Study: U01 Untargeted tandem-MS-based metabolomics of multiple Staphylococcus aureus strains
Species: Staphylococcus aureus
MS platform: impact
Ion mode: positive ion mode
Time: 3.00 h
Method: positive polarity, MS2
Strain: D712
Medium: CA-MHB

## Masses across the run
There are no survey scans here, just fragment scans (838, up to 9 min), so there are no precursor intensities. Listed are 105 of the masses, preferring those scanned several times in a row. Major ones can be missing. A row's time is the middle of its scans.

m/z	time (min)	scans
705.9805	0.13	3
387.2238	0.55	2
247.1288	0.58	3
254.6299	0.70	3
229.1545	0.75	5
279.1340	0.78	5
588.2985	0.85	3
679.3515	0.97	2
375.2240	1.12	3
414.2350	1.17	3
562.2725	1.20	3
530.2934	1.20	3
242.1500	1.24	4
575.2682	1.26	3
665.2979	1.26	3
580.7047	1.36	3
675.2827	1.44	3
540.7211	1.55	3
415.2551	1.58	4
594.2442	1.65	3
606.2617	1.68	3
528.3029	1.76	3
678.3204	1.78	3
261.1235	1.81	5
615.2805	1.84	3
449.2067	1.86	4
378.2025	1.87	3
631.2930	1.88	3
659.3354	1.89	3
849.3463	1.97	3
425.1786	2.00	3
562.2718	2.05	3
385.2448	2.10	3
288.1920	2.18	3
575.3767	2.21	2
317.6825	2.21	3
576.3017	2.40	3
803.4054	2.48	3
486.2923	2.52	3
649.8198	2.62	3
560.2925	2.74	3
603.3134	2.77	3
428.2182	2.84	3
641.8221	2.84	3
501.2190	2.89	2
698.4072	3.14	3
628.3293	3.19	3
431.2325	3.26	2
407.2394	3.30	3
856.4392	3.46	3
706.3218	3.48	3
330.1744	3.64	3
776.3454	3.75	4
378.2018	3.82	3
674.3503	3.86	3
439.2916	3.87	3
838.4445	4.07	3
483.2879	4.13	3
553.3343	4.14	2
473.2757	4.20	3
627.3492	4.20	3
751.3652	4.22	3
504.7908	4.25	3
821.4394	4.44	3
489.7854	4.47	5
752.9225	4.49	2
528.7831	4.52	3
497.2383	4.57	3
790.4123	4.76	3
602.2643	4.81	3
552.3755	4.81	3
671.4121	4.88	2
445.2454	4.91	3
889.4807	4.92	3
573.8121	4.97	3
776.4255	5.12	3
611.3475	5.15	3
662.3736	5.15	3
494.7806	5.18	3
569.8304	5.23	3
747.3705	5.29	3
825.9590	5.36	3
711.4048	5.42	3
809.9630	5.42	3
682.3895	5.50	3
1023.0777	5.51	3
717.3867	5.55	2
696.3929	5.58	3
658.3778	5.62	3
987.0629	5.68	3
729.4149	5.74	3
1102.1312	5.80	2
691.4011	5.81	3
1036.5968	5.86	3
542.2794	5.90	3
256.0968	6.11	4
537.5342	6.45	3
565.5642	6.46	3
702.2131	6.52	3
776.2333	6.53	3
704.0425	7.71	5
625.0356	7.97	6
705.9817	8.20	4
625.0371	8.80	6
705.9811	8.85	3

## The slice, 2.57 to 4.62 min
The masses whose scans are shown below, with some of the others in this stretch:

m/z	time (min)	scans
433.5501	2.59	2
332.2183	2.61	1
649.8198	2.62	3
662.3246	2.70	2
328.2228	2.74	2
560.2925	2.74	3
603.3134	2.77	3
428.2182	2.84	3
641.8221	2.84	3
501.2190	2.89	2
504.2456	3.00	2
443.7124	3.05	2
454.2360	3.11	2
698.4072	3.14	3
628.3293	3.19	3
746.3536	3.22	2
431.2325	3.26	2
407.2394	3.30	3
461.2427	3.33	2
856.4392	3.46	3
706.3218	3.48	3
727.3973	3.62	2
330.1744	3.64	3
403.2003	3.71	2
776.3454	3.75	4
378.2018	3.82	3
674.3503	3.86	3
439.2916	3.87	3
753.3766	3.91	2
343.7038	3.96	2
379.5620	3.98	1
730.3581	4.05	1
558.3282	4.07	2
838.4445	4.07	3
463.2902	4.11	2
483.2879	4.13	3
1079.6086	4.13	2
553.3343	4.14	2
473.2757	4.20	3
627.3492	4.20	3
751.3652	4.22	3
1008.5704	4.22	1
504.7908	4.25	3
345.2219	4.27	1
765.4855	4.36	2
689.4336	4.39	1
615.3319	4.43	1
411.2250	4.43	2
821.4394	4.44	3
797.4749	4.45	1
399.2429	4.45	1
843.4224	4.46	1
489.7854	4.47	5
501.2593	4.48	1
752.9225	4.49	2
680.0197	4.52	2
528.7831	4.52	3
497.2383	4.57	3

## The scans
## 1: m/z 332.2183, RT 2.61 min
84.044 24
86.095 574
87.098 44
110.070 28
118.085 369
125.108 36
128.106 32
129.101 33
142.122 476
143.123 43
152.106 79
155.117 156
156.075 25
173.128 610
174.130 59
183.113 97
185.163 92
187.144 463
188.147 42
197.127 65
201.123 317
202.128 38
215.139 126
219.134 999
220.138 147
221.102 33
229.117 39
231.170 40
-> Assigned product ions: 219.134 C9H19N2O4+, 173.128 C8H17N2O2+, 142.122 C8H16NO+, 86.095 C5H12N+. Ion C15H30N3O5+, likely [M+H]+ of C15H29N3O5; structure open. (p = 0.96).
Chance of each structure for C15H29N3O5 [M+H]+:
Ile-Thr-Val, CCC(C)C(N)C(=O)NC(C(=O)NC(C(=O)O)C(C)C)C(C)O (0.28)
Leu-Thr-Val, CC(C)CC(N)C(=O)NC(C(=O)NC(C(=O)O)C(C)C)C(C)O (0.18)
other (0.54)

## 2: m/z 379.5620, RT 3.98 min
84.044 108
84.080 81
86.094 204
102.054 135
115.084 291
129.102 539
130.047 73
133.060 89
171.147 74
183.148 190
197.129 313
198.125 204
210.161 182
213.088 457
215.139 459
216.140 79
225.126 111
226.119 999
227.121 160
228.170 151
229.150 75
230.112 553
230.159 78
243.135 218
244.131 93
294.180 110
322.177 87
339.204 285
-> By mass alone: 102.054 C4H8NO2+, 84.080 C5H10N+, 84.044 C4H6NO+. No confident formula. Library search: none.

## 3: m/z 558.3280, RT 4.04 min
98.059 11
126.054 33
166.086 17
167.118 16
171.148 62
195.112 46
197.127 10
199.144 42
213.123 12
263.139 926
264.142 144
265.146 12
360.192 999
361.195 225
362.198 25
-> [M+H]+ of C29H43N5O6; probably CC(C)C(N)C(=O)NC(C(=O)N1CCCC1C(=O)N1CCCC1C(=O)NC(Cc1ccccc1)C(=O)O)C(C)C or a near isomer. (p = 0.79) Class: Polypeptides.

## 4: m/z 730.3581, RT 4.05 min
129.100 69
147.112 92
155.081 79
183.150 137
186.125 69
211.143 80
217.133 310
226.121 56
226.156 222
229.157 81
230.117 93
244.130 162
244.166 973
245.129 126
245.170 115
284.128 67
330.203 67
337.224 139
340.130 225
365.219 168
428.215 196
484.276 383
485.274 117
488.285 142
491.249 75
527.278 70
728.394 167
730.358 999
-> Ion C35H52N7O8S+, likely [M+H]+ of C35H51N7O8S; structure open. (p = 0.90) Class: Carboxylic acids and derivatives. A better scan would help confirm this.

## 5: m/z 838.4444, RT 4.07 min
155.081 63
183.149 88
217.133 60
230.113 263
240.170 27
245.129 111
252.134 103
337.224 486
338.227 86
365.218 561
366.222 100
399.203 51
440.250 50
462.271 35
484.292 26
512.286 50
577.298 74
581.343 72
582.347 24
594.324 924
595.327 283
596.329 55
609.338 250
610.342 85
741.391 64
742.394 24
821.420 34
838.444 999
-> [M+H]+ of C41H59N9O10; a weak lead is CCC(C)C(NC(=O)C1CCCN1C(=O)CNC(=O)C1CCCN1C(=O)C(Cc1ccccc1)NC(=O)C1CCCN1)C(=O)N1CCCC1C(=O)NC(CC(N)=O)C(=O)O or something close to it. (p = 0.52) Class: Peptidomimetics.

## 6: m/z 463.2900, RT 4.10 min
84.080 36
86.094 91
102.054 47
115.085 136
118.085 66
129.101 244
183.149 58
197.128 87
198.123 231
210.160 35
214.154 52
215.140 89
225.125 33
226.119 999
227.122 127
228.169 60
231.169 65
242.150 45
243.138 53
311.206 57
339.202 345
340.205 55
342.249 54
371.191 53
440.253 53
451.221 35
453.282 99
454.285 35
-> By mass alone: 118.085 C5H12NO2+, 115.085 C5H11N2O+. No confident formula. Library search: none.

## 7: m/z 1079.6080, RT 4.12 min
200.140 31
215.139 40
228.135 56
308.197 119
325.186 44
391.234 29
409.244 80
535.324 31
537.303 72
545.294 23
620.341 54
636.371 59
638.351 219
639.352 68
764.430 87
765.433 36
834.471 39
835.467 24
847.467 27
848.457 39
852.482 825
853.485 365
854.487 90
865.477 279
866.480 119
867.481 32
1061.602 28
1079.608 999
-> [M+H]+ of C49H82N12O15; a weak lead is CCC(C)C(NC(=O)C(N)CC(N)=O)C(=O)N1CCCC1C(=O)N1CCCC1C(=O)NC(CC(C)C)C(=O)NC(C(=O)NC(CCC(N)=O)C(=O)NC(C(=O)N1CCCC1C(=O)NC(C(=O)O)C(C)C)C(C)O)C(C)O or something close to it. (p = 0.51). Class: Polypeptides.
Chance of each structure for C49H82N12O15 [M+H]+:
CCC(C)C(NC(=O)C(N)CC(N)=O)C(=O)N1CCCC1C(=O)N1CCCC1C(=O)NC(CC(C)C)C(=O)NC(C(=O)NC(CCC(N)=O)C(=O)NC(C(=O)N1CCCC1C(=O)NC(C(=O)O)C(C)C)C(C)O)C(C)O (0.34)
CC(C)CC(NC(=O)C1CCCN1C(=O)C1CCCN1C(=O)C(CC(C)C)NC(=O)C(N)CC(N)=O)C(=O)NC(C(=O)NC(CCC(N)=O)C(=O)NC(C(=O)N1CCCC1C(=O)NC(C(=O)O)C(C)C)C(C)O)C(C)O (in silico) (0.03)
other (0.63)

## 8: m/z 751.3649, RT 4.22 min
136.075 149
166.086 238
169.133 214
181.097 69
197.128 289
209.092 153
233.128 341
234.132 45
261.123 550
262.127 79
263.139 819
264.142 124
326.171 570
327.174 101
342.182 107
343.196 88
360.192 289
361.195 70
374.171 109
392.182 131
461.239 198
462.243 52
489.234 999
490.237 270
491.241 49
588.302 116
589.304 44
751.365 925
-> Assigned product ions: 263.139 C14H19N2O3+, 261.123 C14H17N2O3+. [M+H]+ of C38H50N6O10; probably CC(C)C(NC(=O)C1CCCN1C(=O)C(N)Cc1ccc(O)cc1)C(=O)NC(CCC(=O)O)C(=O)N1CCCC1C(=O)NC(Cc1ccccc1)C(=O)O or a near isomer. (p = 0.78) Class: Carboxylic acids and derivatives.

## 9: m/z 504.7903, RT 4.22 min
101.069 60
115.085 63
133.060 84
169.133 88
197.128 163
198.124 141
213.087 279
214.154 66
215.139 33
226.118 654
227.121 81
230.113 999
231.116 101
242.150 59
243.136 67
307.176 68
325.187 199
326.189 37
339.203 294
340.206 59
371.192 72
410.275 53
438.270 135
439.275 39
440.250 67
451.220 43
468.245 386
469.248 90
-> By mass alone: 115.085 C5H11N2O+, 101.069 C4H9N2O+. No confident formula. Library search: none.

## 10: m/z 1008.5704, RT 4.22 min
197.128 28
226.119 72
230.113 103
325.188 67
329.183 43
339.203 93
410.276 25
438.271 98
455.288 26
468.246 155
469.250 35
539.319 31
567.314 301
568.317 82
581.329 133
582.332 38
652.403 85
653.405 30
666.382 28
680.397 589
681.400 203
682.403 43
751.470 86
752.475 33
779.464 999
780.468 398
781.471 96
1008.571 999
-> [M+H]+ of C46H77N11O14; a weak lead is CCC(C)C(NC(=O)C(CCC(=O)O)NC(=O)C(CC(C)C)NC(=O)C(CCC(N)=O)NC(=O)C1CCCN1C(=O)C(N)C(C)C)C(=O)NC(C(=O)N1CCCC1C(=O)NC(CC(N)=O)C(=O)O)C(C)C or something close to it. (p = 0.64)

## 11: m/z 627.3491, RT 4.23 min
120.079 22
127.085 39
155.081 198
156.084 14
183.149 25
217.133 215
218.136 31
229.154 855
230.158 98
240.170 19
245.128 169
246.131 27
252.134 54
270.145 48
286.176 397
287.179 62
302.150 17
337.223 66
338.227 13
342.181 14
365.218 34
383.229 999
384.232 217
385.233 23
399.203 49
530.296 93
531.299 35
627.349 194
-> [M+H]+ of C32H46N6O7; probably Isoleucine, L-prolyl-phenylalanyl-prolylglycyl-prolyl-, CCC(C)C(NC(=O)C1CCCN1C(=O)CNC(=O)C1CCCN1C(=O)C(Cc1ccccc1)NC(=O)C1CCCN1)C(=O)O or a near isomer. (p = 0.71) Class: Polypeptides.

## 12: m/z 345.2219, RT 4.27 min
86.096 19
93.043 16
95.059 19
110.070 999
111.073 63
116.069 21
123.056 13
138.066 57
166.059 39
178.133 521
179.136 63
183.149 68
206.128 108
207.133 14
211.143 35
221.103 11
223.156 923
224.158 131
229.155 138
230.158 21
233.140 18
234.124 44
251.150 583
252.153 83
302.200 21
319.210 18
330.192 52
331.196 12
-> Reads as magnesium adduct ion (MgC13H34N2O5Na+). (p = 0.51)

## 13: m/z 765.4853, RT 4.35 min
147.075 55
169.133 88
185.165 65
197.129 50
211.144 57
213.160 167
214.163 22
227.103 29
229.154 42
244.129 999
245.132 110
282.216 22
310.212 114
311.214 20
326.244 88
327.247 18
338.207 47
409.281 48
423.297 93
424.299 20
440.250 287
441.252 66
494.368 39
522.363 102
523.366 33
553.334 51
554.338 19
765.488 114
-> Assigned ions: 213.160 C11H21N2O2+, 211.144 C11H19N2O2+, 197.129 C10H17N2O2+, 185.165 C10H21N2O+, 169.133 C9H17N2O+, 147.075 C5H11N2O3+. Ion C37H65N8O9+, likely [M+H]+ of C37H64N8O9; structure open. (p = 0.75)

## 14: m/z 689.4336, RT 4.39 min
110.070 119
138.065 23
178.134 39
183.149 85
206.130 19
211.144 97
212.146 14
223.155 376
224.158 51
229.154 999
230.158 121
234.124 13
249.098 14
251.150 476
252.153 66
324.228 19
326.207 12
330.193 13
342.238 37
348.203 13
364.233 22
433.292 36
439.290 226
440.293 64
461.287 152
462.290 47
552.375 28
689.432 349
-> [M+H]+ of C34H56N8O7; a weak lead is CC(C)CC(NC(=O)C1CCCN1C(=O)C(CC(C)C)NC(=O)C1CCCN1C(=O)C(CC(C)C)NC(=O)C(N)Cc1cnc[nH]1)C(=O)O or something close to it. (p = 0.51).
Chance of each structure for C34H56N8O7 [M+H]+:
CC(C)CC(NC(=O)C1CCCN1C(=O)C(CC(C)C)NC(=O)C1CCCN1C(=O)C(CC(C)C)NC(=O)C(N)Cc1cnc[nH]1)C(=O)O (0.31)
CC(C)CC(N)C(=O)NC(Cc1cnc[nH]1)C(=O)NC(CC(C)C)C(=O)N1CCCC1C(=O)NC(CC(C)C)C(=O)N1CCCC1C(=O)O (0.04)
other (0.65)

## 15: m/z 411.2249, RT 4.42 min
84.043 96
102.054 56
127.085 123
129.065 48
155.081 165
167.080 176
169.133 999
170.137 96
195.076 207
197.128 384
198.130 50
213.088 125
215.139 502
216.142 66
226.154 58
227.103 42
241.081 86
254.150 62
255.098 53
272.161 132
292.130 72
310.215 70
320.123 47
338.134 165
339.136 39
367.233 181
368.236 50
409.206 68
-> Losses from the precursor: CO2 to 367.233. By mass alone: 102.054 C4H8NO2+. No confident formula. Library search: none.

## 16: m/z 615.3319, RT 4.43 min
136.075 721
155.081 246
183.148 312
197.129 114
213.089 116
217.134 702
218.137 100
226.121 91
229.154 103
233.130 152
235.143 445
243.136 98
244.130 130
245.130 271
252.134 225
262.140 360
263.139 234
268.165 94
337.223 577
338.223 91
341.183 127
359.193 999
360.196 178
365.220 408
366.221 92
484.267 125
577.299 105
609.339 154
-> Ion formula probably C27H47N6O10+. This spectrum alone may not be enough to confirm it. (p = 0.62)

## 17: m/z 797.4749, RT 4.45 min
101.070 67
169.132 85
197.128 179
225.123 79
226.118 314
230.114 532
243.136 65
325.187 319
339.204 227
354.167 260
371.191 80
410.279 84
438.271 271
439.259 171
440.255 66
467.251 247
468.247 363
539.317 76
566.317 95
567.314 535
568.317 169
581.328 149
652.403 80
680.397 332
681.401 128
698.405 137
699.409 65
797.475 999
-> Ion formula probably C37H65N8O11+. (p = 0.62)

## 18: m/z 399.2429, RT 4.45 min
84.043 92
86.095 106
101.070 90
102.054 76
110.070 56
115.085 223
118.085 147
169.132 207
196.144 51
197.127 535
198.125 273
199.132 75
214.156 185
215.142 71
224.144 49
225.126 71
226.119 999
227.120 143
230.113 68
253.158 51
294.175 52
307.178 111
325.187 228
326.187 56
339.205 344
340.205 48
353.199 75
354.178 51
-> By mass alone: 118.085 C5H12NO2+, 115.085 C5H11N2O+, 102.054 C4H8NO2+, 101.070 C4H9N2O+, 86.095 C5H12N+. No confident formula. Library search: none.

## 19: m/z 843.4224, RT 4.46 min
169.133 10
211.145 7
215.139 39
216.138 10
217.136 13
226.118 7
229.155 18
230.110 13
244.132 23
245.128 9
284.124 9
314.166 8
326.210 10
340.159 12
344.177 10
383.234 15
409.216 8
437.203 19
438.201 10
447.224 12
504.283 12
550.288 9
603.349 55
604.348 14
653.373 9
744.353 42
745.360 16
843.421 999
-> Ion C38H60N8NaO12+, likely [M+Na]+ of C38H60N8O12; structure open. Another ion of the same compound would help confirm this. (p = 0.85)

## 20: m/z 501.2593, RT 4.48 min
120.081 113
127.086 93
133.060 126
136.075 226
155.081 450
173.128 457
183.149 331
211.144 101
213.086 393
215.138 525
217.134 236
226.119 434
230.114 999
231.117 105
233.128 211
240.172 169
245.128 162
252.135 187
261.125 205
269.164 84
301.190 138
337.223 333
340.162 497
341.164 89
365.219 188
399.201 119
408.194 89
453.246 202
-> By mass alone: 120.081 C8H10N+. Formula candidates: C27H37N2O7+, score 0.09. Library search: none.

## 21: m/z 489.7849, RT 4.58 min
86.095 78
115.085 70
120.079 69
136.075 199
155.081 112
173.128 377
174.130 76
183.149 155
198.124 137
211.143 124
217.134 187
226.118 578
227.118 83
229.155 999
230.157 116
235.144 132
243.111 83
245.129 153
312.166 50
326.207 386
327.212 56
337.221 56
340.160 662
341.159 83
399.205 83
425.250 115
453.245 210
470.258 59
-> By mass alone: 115.085 C5H11N2O+, 86.095 C5H12N+. No confident formula. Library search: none.

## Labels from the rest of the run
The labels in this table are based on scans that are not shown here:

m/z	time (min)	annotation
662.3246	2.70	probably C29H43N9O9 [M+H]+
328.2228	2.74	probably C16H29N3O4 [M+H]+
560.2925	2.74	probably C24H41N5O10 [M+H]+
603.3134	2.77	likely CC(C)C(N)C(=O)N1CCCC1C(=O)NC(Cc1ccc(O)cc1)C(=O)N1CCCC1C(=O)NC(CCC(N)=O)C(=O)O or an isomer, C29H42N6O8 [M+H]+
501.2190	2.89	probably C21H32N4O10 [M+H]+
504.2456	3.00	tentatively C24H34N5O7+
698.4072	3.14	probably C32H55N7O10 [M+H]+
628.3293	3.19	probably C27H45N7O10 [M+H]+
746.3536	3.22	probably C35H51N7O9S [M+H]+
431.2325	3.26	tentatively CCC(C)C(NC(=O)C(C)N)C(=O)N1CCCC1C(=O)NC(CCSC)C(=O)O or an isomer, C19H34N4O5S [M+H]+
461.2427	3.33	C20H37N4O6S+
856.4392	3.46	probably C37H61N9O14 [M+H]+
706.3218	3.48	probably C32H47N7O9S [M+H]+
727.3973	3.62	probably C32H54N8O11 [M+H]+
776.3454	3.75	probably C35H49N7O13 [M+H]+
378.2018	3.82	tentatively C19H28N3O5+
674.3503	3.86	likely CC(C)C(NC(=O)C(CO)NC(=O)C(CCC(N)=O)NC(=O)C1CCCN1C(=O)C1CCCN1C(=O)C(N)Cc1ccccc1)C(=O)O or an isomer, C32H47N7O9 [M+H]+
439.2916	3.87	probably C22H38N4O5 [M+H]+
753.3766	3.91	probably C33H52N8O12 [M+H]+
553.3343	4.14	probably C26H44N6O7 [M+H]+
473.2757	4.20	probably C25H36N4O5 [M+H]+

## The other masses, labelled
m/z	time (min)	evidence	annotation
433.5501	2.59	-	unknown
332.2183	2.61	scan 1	probably C15H29N3O5 [M+H]+
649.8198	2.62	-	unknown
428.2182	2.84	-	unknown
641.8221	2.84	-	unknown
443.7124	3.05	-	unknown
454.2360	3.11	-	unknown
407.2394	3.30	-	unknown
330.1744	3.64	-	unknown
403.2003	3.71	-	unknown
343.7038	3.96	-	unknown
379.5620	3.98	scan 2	unknown
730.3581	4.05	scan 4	probably C35H51N7O8S [M+H]+
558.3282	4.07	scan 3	likely CC(C)C(N)C(=O)NC(C(=O)N1CCCC1C(=O)N1CCCC1C(=O)NC(Cc1ccccc1)C(=O)O)C(C)C or an isomer, C29H43N5O6 [M+H]+
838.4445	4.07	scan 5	tentatively CCC(C)C(NC(=O)C1CCCN1C(=O)CNC(=O)C1CCCN1C(=O)C(Cc1ccccc1)NC(=O)C1CCCN1)C(=O)N1CCCC1C(=O)NC(CC(N)=O)C(=O)O or an isomer, C41H59N9O10 [M+H]+
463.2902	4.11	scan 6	unknown
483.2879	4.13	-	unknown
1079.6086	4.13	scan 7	tentatively CCC(C)C(NC(=O)C(N)CC(N)=O)C(=O)N1CCCC1C(=O)N1CCCC1C(=O)NC(CC(C)C)C(=O)NC(C(=O)NC(CCC(N)=O)C(=O)NC(C(=O)N1CCCC1C(=O)NC(C(=O)O)C(C)C)C(C)O)C(C)O or an isomer, C49H82N12O15 [M+H]+
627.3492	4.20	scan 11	likely Isoleucine, L-prolyl-phenylalanyl-prolylglycyl-prolyl- or an isomer, C32H46N6O7 [M+H]+
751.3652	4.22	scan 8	likely CC(C)C(NC(=O)C1CCCN1C(=O)C(N)Cc1ccc(O)cc1)C(=O)NC(CCC(=O)O)C(=O)N1CCCC1C(=O)NC(Cc1ccccc1)C(=O)O or an isomer, C38H50N6O10 [M+H]+
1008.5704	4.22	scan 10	tentatively CCC(C)C(NC(=O)C(CCC(=O)O)NC(=O)C(CC(C)C)NC(=O)C(CCC(N)=O)NC(=O)C1CCCN1C(=O)C(N)C(C)C)C(=O)NC(C(=O)N1CCCC1C(=O)NC(CC(N)=O)C(=O)O)C(C)C or an isomer, C46H77N11O14 [M+H]+
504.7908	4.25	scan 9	unknown
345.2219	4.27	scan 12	probably a magnesium adduct ion
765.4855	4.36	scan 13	probably C37H64N8O9 [M+H]+
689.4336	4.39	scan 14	tentatively CC(C)CC(NC(=O)C1CCCN1C(=O)C(CC(C)C)NC(=O)C1CCCN1C(=O)C(CC(C)C)NC(=O)C(N)Cc1cnc[nH]1)C(=O)O or an isomer, C34H56N8O7 [M+H]+
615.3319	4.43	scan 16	tentatively C27H47N6O10+
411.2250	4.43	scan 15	unknown
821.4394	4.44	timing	probably [M+H]+ of the molecule that gives 843.4224 (C38H60N8O12)
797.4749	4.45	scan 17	tentatively C37H65N8O11+
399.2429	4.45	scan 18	unknown
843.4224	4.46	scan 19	probably C38H60N8O12 [M+Na]+
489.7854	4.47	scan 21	unknown
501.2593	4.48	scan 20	unknown
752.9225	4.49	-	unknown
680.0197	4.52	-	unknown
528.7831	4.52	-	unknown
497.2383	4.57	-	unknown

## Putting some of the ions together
- At 4.46 min, 2 masses probably come from one molecule, C38H60N8O12: 843.4224 [M+Na]+ and 821.4394 [M+H]+.